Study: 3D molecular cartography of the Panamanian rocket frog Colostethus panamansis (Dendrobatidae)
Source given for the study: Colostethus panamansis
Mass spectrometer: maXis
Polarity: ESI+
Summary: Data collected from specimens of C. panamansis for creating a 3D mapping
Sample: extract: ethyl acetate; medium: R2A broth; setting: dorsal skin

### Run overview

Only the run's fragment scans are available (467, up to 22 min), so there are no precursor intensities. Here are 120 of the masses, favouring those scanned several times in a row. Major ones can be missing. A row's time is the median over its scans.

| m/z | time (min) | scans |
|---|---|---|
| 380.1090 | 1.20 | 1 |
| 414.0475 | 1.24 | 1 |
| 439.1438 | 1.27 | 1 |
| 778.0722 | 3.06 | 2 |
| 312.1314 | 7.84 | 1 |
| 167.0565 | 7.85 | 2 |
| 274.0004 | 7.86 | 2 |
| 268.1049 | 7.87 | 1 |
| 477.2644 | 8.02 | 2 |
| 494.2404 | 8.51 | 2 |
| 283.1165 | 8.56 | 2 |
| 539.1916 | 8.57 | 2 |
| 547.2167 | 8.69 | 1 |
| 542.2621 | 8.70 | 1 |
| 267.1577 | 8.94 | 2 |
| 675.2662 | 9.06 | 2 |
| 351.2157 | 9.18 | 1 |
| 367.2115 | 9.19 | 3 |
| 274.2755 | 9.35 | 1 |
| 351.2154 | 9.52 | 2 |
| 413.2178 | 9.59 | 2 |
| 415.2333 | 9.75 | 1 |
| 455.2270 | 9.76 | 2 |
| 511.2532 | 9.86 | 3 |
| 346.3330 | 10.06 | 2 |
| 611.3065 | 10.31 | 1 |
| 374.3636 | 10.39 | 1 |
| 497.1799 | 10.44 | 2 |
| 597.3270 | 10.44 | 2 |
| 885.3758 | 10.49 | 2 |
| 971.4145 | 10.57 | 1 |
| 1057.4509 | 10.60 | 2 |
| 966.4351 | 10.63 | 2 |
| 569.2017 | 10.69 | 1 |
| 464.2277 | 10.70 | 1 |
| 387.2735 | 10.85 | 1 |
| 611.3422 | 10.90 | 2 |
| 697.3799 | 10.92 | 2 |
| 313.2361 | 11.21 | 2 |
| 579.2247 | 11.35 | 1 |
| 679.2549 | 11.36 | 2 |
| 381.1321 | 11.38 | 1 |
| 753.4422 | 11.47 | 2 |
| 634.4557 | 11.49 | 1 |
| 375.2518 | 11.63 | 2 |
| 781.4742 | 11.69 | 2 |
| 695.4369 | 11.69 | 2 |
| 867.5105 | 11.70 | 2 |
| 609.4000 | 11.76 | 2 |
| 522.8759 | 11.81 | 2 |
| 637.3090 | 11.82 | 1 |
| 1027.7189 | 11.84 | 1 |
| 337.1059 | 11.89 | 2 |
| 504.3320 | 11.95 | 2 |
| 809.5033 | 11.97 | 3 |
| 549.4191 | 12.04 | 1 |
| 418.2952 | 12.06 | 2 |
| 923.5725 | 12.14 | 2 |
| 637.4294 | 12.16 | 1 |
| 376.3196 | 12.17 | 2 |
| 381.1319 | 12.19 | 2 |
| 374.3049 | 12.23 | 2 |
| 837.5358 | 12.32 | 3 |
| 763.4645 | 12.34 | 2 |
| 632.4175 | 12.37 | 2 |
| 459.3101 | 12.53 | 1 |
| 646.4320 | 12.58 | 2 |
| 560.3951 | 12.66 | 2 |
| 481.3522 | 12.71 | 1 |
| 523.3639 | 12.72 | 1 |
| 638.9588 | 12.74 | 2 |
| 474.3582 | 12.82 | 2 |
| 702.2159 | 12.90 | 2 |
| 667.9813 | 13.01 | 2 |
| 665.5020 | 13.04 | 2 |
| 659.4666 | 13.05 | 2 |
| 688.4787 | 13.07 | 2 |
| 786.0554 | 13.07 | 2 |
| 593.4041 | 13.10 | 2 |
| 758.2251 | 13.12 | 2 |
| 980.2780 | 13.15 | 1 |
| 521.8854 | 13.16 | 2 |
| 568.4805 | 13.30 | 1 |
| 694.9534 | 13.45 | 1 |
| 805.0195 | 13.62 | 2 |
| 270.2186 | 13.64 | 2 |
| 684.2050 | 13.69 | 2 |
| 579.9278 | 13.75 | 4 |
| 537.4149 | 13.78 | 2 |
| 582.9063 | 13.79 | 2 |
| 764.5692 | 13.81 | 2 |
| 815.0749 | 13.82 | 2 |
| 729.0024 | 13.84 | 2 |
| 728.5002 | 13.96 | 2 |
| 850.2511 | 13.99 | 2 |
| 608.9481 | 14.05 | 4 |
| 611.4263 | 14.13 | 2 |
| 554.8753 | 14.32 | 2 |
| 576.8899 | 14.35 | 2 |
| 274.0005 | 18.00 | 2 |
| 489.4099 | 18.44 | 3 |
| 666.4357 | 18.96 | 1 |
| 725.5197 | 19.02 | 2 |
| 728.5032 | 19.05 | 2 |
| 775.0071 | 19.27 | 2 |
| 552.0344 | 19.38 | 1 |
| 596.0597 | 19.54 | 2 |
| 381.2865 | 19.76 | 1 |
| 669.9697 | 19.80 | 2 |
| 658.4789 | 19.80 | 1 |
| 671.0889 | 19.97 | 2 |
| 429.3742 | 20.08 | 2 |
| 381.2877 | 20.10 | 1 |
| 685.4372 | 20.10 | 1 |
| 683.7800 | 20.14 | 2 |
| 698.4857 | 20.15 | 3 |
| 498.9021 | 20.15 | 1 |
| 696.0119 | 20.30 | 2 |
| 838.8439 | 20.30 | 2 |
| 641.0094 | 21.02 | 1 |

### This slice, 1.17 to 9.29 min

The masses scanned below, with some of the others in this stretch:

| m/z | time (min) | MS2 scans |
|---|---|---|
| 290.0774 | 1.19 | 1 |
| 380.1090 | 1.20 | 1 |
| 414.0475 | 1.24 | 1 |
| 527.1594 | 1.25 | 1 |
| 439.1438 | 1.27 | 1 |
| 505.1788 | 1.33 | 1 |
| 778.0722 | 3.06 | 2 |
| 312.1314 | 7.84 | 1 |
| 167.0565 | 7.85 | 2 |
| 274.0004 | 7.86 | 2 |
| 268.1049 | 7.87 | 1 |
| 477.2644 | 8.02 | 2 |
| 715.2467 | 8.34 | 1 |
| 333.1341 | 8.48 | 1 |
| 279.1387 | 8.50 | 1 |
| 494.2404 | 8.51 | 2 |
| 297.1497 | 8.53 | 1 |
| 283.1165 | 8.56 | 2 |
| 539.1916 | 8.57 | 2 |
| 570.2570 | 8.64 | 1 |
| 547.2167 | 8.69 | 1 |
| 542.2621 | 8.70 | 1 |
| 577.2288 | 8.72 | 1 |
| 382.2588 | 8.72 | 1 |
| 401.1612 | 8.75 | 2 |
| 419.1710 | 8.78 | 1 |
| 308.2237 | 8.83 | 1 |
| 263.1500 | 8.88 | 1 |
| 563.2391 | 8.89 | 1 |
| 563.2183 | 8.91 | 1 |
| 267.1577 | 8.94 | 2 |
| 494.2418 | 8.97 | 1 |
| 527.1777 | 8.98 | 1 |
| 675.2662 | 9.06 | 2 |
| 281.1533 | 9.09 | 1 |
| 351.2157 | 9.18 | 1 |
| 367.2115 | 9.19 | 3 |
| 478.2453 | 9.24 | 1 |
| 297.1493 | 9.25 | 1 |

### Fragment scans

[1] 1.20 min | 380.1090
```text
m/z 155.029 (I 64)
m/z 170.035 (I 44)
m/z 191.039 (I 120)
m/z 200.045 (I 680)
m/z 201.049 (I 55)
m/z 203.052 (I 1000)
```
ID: Losses from the precursor: C6H12O6 to 200.045. Tentative formulas, best first: C13H22N3O8S+, score 0.09.

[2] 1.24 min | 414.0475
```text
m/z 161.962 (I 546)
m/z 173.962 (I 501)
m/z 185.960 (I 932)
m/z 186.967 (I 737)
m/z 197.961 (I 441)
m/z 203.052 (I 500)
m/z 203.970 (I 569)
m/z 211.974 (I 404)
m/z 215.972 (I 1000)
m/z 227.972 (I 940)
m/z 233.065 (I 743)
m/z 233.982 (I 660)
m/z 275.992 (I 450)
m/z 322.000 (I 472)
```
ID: Likely inorganic or metal-containing ion. Estimated probability 0.80.

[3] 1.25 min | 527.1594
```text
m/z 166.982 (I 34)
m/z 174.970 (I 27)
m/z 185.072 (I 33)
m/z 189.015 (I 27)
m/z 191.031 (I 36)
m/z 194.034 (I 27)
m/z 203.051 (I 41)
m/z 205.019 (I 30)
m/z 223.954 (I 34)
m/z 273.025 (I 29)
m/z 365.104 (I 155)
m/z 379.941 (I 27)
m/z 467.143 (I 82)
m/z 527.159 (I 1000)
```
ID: Losses from the precursor: C6H10O5 to 365.104, C12H20O10 to 203.051. Tentative composition C18H32NaO16+. Estimated probability 0.69. Likely class: Organooxygen compounds.

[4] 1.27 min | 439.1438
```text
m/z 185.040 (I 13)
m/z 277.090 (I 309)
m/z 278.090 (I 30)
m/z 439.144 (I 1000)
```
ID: Losses from the precursor: C6H10O5 to 277.090. Likely formula C15H28O13 ([M+Na]+, ion C15H28NaO13+). This scan alone may not settle the call. Estimated probability 0.91.
Chance of each structure for C15H28O13 [M+Na]+: OCC(O)COC1OC(CO)C(OC2OC(CO)C(O)C(O)C2O)C(O)C1O, p=0.07; OCC(O)COC1OC(COC2OC(CO)C(O)C(O)C2O)C(O)C(O)C1O, p=0.04; 2-(D-glucopyranosyloxy)-3-hydroxypropyl D-galactopyranoside, OCC(COC1OC(CO)C(O)C(O)C1O)OC1OC(CO)C(O)C(O)C1O, p=0.03; OCC1OC(OCC(O)COC2OC(CO)C(O)C(O)C2O)C(O)C(O)C1O, p=0.03; none of these, p=0.83

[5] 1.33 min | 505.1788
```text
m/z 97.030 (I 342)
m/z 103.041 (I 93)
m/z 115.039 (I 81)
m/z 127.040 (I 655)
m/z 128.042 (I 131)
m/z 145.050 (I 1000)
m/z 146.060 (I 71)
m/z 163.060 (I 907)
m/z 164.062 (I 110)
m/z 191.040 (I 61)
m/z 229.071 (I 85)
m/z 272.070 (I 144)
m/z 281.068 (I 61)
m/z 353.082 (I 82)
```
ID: Assigned product ions: 163.060 C6H11O5+, 145.050 C6H9O4+, 127.040 C6H7O3+. Likely formula C18H32O16 ([M+H]+, ion C18H33O16+). Estimated probability 0.90. Likely class: Organooxygen compounds.
Chance of each structure for C18H32O16 [M+H]+: Melezitose, OCC1OC(OC2C(O)C(CO)OC2(CO)OC2OC(CO)C(O)C(O)C2O)C(O)C(O)C1O, p=0.10; none of these, p=0.90

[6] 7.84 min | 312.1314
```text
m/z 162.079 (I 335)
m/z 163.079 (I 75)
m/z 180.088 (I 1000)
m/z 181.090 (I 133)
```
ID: Losses from the precursor: C5H8O4 to 180.088. [M+H]+ of C12H17N5O5, probably N2,N2-Dimethylguanosine, CN(C)c1nc2c(ncn2C2OC(CO)C(O)C2O)c(=O)[nH]1. Estimated probability 0.84.
Chance of each structure for C12H17N5O5 [M+H]+: N2,N2-Dimethylguanosine, CN(C)c1nc2c(ncn2C2OC(CO)C(O)C2O)c(=O)[nH]1, p=0.84; none of these, p=0.16

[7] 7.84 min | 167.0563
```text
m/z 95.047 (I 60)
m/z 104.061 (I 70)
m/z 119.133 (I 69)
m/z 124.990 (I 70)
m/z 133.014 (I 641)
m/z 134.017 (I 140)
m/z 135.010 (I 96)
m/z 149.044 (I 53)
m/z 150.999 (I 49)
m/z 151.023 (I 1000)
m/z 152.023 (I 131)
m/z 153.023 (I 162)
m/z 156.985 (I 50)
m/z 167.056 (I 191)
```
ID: Likely formula C5H10O6 ([M+H]+, ion C5H11O6+). This scan alone may not settle the call. Estimated probability 0.73.

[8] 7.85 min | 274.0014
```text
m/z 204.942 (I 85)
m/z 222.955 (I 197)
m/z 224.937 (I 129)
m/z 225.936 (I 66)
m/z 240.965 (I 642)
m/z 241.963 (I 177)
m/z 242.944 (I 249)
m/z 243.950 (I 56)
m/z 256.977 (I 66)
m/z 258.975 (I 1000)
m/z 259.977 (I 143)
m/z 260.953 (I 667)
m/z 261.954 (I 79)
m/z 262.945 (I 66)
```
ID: Likely inorganic or metal-containing ion. Estimated probability 0.80.

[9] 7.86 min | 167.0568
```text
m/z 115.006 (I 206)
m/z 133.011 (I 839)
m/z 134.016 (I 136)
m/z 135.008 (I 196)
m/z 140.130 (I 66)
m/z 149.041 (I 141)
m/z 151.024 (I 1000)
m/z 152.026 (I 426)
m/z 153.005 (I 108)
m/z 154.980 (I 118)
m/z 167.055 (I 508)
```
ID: Tentative composition C5H11O6+. This scan alone may not settle the call. Estimated probability 0.76.

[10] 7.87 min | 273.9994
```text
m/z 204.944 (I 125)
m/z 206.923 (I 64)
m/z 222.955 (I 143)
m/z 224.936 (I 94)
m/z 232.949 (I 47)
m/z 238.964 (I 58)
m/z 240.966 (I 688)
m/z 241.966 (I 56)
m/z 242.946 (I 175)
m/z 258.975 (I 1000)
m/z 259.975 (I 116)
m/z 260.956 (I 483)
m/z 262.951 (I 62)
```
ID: Likely inorganic or metal-containing ion. Estimated probability 0.80.

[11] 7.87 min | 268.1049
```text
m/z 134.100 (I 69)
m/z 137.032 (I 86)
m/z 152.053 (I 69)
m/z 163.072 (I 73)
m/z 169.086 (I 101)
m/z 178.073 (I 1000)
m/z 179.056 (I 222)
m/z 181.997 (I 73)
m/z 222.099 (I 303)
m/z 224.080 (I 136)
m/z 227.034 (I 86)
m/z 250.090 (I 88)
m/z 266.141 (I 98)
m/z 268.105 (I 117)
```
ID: Losses from the precursor: CH2O2 to 222.099. Likely formula C10H13N5O4 ([M+H]+, ion C10H14N5O4+). Estimated probability 0.90.
Chance of each structure for C10H13N5O4 [M+H]+: Formycin-A, Nc1ncnc2c(C3OC(CO)C(O)C3O)n[nH]c12, p=0.34; Nc1ncnc2c(C3OC(CO)C(O)C3O)cnn12, p=0.05; none of these, p=0.61

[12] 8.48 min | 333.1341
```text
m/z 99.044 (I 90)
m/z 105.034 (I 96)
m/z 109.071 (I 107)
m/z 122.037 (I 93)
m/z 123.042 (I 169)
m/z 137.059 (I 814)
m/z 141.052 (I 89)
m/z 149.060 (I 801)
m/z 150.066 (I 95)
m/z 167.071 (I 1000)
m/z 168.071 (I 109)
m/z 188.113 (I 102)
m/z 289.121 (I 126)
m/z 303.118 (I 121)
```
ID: Assigned product ions: 167.071 C9H11O3+, 149.060 C9H9O2+, 137.059 C8H9O2+, 105.034 C7H5O+. Tentative composition C18H21O6+. Estimated probability 0.84.

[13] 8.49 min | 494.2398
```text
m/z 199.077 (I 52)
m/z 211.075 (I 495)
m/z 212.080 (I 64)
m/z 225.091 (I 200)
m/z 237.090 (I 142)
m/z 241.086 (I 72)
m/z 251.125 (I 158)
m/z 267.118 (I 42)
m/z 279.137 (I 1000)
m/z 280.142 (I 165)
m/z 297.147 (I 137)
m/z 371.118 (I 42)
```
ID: Likely formula C25H32O9 ([M+NH4]+, ion C25H36NO9+).

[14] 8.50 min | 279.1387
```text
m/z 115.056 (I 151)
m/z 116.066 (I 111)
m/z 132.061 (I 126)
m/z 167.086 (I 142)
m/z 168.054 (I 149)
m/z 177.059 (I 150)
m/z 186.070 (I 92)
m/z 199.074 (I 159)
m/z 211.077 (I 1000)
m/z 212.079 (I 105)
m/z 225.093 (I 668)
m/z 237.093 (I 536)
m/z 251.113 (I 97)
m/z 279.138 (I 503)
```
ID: Losses from the precursor: C3H6 to 237.093, C5H8 to 211.077. Assigned product ions: 237.093 C16H13O2+, 225.093 C15H13O2+, 211.077 C14H11O2+, 199.074 C13H11O2+. Likely formula C19H18O2 ([M+H]+, ion C19H19O2+). Estimated probability 0.84.

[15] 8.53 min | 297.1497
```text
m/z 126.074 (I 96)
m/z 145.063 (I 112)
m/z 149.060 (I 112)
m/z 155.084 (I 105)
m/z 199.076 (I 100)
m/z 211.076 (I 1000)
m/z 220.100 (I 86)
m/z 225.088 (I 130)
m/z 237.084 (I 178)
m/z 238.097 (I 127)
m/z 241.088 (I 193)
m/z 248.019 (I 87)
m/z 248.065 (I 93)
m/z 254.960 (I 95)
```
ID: Losses from the precursor: C4H8 to 241.088. Tentative composition C19H21O3+. Estimated probability 0.82.

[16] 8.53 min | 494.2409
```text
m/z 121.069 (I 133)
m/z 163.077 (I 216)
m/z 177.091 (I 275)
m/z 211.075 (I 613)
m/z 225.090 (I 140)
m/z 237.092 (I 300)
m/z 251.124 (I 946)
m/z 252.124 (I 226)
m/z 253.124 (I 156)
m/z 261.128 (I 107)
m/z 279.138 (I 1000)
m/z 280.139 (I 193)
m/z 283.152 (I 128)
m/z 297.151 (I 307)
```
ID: Composition C25H36NO9+; not identified further. This scan alone may not settle the call. Estimated probability 0.97.

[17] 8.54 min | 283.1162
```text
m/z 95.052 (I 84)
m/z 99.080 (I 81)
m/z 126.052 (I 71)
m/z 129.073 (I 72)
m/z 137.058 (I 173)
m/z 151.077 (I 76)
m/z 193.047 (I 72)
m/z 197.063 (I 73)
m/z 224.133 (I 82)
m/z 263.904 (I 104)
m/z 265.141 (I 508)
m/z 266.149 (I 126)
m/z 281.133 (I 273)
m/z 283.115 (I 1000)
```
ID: Losses from the precursor: C6H10O4 to 137.058.

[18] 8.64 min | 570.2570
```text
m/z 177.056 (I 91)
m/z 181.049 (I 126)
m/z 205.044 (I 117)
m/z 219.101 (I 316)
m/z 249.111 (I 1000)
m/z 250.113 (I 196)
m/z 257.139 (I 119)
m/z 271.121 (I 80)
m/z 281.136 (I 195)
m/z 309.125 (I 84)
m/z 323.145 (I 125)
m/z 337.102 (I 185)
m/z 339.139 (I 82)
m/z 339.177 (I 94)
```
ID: Fragment formulas: 249.111 C14H17O4+, 219.101 C13H15O3+. Likely formula C27H36O12 ([M+NH4]+, ion C27H40NO12+). Estimated probability 0.73.
Chance of each structure for C27H36O12 [M+NH4]+: Lyoniside, COc1cc(C2c3c(cc(OC)c(O)c3OC)CC(CO)C2COC2OCC(O)C(O)C2O)cc(OC)c1O, p=0.26; COc1cc(C2c3c(cc(OC)c(OC4OCC(O)C(O)C4O)c3OC)CC(CO)C2CO)cc(OC)c1O, p=0.04; none of these, p=0.70

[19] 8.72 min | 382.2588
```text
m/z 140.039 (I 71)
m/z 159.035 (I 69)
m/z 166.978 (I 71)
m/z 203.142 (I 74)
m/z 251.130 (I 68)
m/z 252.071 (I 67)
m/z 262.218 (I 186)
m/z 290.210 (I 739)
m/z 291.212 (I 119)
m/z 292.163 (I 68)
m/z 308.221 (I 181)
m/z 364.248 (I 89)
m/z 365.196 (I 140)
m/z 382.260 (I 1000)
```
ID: Losses from the precursor: H2O to 364.248. Tentative composition C21H36NO5+. Estimated probability 0.83.
Chance of each structure for C21H35NO5 [M+H]+: 2,3-dihydroxypropyl 4-(11-hydroxyundecylamino)benzoate, O=C(OCC(O)CO)c1ccc(NCCCCCCCCCCCO)cc1, p=0.38; none of these, p=0.62

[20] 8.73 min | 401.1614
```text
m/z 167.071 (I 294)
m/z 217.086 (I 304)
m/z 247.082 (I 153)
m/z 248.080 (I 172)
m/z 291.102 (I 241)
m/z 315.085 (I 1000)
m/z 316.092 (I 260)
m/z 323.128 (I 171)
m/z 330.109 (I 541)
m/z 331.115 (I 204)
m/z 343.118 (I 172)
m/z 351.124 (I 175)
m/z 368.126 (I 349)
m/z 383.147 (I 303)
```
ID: [M+H-H2O]+ of C22H26O8; a weak lead is syringaresinol, COc1cc(C2OCC3C(c4cc(OC)c(O)c(OC)c4)OCC23)cc(OC)c1O or something close to it. Estimated probability 0.64.
Chance of each structure for C22H26O8 [M+H-H2O]+: syringaresinol, COc1cc(C2OCC3C(c4cc(OC)c(O)c(OC)c4)OCC23)cc(OC)c1O, p=0.40; none of these, p=0.60

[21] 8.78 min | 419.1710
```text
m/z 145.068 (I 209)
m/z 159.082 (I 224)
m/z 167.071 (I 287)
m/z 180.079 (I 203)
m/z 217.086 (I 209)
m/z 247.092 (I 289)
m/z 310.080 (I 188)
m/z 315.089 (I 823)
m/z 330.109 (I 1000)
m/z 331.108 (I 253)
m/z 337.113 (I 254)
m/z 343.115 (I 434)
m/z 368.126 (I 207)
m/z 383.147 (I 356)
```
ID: Elutes with scan 20, and the two masses fit one molecule, C22H26O8, as [M+H-H2O]+ there and [M+H]+ here. Losses from the precursor: 2 H2O to 383.147. Peaks explained: 343.115 C19H19O6+, 315.089 C17H15O6+. [M+H]+ of C22H26O8; best candidate, uncertain: syringaresinol, COc1cc(C2OCC3C(c4cc(OC)c(O)c(OC)c4)OCC23)cc(OC)c1O. Estimated probability 0.57.
Chance of each structure for C22H26O8 [M+H]+: syringaresinol, COc1cc(C2OCC3C(c4cc(OC)c(O)c(OC)c4)OCC23)cc(OC)c1O, p=0.57; COc1cc(C2c3cc(OC)c(O)c(OC)c3C(O)C3(C)OC23C)cc(OC)c1O, p=0.03; none of these, p=0.40

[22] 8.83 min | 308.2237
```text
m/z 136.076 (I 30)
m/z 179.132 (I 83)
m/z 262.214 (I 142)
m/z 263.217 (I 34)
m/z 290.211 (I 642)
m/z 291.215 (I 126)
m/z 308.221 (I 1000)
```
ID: Likely formula C18H29NO3 ([M+H]+, ion C18H30NO3+). Estimated probability 0.94.
Chance of each structure for C18H29NO3 [M+H]+: 1-hydroxy-12-(5-hydroxy-6-methylpyridin-2-yl)dodecan-6-one, Cc1nc(CCCCCCC(=O)CCCCCO)ccc1O, p=0.06; 12-(4-hydroxyanilino)dodecanoic acid, O=C(O)CCCCCCCCCCCNc1ccc(O)cc1, p=0.04; O=C(O)CC1(CN2CC3(CCCCC3)CC2=O)CCCCC1, p=0.03; none of these, p=0.87

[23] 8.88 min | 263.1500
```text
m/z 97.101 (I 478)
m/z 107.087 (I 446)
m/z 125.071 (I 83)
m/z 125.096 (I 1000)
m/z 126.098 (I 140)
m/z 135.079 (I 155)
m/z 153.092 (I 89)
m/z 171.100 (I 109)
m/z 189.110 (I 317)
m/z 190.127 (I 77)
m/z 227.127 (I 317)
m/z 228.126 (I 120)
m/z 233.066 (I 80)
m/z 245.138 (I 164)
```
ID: Losses from the precursor: H2O to 245.138, 2 H2O to 227.127. Tentatively the lipid MG 9:1;O2 (C12H22O6, [M+H]+). This scan alone may not settle the call. Estimated probability 0.68.

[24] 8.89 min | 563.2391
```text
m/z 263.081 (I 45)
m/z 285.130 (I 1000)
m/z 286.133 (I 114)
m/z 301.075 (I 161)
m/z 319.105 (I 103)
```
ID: Tentative formulas, best first: C29H40O9P+, score 0.10.

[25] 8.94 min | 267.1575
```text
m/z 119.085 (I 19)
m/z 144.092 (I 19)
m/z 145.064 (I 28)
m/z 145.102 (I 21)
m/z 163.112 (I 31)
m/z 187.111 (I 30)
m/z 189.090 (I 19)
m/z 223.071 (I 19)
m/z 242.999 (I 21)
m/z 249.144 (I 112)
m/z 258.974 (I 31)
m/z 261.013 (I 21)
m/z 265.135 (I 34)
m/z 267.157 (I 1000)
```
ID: Tentative composition C15H23O4+. This scan alone may not settle the call.

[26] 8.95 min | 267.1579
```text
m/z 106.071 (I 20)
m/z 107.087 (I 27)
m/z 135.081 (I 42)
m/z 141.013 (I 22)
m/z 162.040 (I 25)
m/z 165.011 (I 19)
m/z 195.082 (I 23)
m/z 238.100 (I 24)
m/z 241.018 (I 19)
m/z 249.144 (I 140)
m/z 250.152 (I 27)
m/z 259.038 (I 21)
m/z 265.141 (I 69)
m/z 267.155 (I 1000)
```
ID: Low-mass fragments fit 107.087 C8H11+. Tentative formulas, best first: C10H23N2O6+, score 0.22.

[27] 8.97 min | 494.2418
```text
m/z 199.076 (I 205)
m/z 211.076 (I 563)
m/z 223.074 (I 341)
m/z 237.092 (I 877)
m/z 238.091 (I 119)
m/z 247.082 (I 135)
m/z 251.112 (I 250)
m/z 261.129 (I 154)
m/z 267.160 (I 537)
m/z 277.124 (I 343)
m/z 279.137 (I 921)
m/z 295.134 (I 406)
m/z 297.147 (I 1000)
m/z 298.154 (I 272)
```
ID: Likely formula C25H32O9 ([M+NH4]+, ion C25H36NO9+). This scan alone may not settle the call. Estimated probability 0.84.

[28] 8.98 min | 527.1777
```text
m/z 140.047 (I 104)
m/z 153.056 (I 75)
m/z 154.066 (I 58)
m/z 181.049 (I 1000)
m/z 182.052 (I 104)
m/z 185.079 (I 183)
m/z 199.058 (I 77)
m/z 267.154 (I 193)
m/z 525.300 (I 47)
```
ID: Fragments: 199.058 C9H11O5+, 185.079 C9H13O4+, 181.049 C9H9O4+. Likely formula C24H30O13 ([M+H]+, ion C24H31O13+). Estimated probability 0.92. Likely class: Tannins.
Chance of each structure for C24H30O13 [M+H]+: COc1cc(OC)c(OC2OC(COC(=O)c3cc(OC)c(O)c(OC)c3)C(O)C(O)C2O)c(OC)c1 (in silico), p=0.06; COc1cc(C(=O)OCC2OC(Oc3cc(OC)c(OC)c(OC)c3)C(O)C(O)C2O)cc(OC)c1O, p=0.04; none of these, p=0.90

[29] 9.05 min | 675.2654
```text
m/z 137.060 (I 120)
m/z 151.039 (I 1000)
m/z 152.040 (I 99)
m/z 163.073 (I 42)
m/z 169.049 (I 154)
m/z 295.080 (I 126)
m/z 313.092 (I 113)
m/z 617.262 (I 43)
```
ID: [M+H]+ of C34H42O14; a weak lead is COc1cc(CC(CO)C(CO)Cc2ccc(OC3OC(COC(=O)c4ccc(O)c(OC)c4)C(O)C(O)C3O)c(OC)c2)ccc1O or something close to it. Estimated probability 0.52.
Chance of each structure for C34H42O14 [M+H]+: COc1cc(CC(CO)C(CO)Cc2ccc(OC3OC(COC(=O)c4ccc(O)c(OC)c4)C(O)C(O)C3O)c(OC)c2)ccc1O, p=0.41; none of these, p=0.59

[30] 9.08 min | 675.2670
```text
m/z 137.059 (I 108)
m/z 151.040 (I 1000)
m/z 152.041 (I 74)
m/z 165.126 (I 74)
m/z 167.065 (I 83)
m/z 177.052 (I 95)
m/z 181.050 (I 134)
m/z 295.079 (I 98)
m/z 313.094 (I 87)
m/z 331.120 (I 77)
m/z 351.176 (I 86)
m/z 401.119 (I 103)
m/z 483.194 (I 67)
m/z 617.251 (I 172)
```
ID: [M+H]+ of C34H42O14; a weak lead is COc1cc(CC(CO)C(CO)Cc2ccc(OC3OC(COC(=O)c4ccc(O)c(OC)c4)C(O)C(O)C3O)c(OC)c2)ccc1O or something close to it. This scan alone may not settle the call. Estimated probability 0.52.
Chance of each structure for C34H42O14 [M+H]+: COc1cc(CC(CO)C(CO)Cc2ccc(OC3OC(COC(=O)c4ccc(O)c(OC)c4)C(O)C(O)C3O)c(OC)c2)ccc1O, p=0.33; none of these, p=0.67

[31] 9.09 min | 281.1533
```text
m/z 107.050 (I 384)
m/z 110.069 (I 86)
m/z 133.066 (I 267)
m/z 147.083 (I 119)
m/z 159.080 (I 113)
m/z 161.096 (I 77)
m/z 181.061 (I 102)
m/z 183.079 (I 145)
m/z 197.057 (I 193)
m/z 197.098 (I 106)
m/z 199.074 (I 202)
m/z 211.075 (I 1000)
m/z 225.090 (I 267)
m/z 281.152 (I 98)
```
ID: Composition C19H21O2+; not identified further. Estimated probability 0.99.
Chance of each structure for C19H20O2 [M+H]+: 4-O-Methylhonokiol, C=CCc1ccc(O)c(-c2ccc(OC)c(CC=C)c2)c1, p=0.24; 4-(4-methoxy-3-prop-2-enylphenyl)-2-prop-2-enylphenol, C=CCc1cc(-c2ccc(OC)c(CC=C)c2)ccc1O, p=0.04; none of these, p=0.72

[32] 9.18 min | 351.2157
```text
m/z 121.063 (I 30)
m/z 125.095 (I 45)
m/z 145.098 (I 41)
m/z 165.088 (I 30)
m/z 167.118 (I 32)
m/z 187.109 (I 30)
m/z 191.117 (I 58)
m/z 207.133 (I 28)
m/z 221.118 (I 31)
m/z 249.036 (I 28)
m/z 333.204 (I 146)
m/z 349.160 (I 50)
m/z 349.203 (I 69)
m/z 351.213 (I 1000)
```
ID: Losses from the precursor: H2O to 333.204. Tentative composition C20H31O5+. This scan alone may not settle the call.

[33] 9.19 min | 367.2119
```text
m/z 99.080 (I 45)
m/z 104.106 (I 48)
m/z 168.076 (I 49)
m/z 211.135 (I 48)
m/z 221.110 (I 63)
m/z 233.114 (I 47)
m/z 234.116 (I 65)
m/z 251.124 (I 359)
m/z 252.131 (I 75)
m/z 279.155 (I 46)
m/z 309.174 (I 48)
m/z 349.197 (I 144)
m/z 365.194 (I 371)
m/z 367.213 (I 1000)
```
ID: Low-mass fragments fit 104.106 C5H14NO+.

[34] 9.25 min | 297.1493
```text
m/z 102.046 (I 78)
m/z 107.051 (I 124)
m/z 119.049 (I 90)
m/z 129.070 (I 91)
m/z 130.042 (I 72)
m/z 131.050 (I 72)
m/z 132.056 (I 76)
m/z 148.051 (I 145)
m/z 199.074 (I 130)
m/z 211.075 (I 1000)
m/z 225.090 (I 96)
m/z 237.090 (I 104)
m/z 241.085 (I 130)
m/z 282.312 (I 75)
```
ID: Tentative composition C19H21O3+. Estimated probability 0.81.

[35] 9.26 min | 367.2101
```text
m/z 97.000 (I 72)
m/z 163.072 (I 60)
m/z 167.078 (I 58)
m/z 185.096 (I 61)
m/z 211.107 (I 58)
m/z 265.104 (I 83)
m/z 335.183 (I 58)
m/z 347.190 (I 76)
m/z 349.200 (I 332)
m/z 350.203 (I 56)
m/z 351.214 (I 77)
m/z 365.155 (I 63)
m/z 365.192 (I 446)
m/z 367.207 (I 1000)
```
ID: Losses from the precursor: H2O to 349.200, CH4O to 335.183.

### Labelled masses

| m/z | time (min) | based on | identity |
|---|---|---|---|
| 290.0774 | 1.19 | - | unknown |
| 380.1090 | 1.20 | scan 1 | unknown |
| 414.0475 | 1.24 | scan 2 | probably an inorganic or metal-containing ion |
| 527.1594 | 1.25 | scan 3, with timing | probably [M+Na]+ of the molecule that gives 505.1788 (C18H32O16) |
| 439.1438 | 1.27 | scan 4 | probably C15H28O13 [M+Na]+ |
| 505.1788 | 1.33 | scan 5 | probably C18H32O16 [M+H]+ |
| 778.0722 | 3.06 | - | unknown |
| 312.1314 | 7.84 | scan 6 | likely N2,N2-Dimethylguanosine, C12H17N5O5 [M+H]+ |
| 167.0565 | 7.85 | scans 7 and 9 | probably C5H10O6 [M+H]+ |
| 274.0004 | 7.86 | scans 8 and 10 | probably an inorganic or metal-containing ion |
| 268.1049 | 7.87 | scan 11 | probably C10H13N5O4 [M+H]+ |
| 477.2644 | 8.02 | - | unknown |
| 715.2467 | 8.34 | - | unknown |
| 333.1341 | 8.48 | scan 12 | tentatively C18H21O6+ |
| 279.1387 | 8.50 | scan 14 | probably C19H18O2 [M+H]+ |
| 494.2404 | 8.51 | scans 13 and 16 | probably C25H32O9 [M+NH4]+ |
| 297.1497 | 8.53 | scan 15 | tentatively C19H21O3+ |
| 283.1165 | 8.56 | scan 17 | unknown |
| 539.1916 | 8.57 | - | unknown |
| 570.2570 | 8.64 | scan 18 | probably C27H36O12 [M+NH4]+ |
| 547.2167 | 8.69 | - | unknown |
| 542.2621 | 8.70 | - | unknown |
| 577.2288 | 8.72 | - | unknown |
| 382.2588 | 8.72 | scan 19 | tentatively C21H36NO5+ |
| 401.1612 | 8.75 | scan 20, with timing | probably [M+H-H2O]+ of the molecule that gives 419.1710 (tentatively syringaresinol) |
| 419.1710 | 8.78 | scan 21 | tentatively syringaresinol, C22H26O8 [M+H]+ |
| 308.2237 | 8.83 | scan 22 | probably C18H29NO3 [M+H]+ |
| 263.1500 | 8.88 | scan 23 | tentatively MG 9:1;O2, C12H22O6 [M+H]+ |
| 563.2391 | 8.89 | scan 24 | unknown |
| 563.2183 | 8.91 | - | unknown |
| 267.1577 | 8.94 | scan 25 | tentatively C15H23O4+ |
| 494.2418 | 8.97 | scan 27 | probably C25H32O9 [M+NH4]+ |
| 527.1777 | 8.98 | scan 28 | probably C24H30O13 [M+H]+ |
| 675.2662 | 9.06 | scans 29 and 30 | tentatively COc1cc(CC(CO)C(CO)Cc2ccc(OC3OC(COC(=O)c4ccc(O)c(OC)c4)C(O)C(O)C3O)c(OC)c2)ccc1O or an isomer, C34H42O14 [M+H]+ |
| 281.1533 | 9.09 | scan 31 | C19H21O2+ |
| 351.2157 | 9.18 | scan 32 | tentatively C20H31O5+ |
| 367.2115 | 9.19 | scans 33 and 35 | unknown |
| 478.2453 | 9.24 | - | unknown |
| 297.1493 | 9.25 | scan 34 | tentatively C19H21O3+ |

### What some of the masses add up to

- At 1.33 min, 2 masses probably come from one molecule, C18H32O16: 505.1788 [M+H]+ and 527.1594 [M+Na]+.
- At 8.78 min, 2 masses probably come from one molecule, tentatively syringaresinol (C22H26O8): 419.1710 [M+H]+ and 401.1612 [M+H-H2O]+.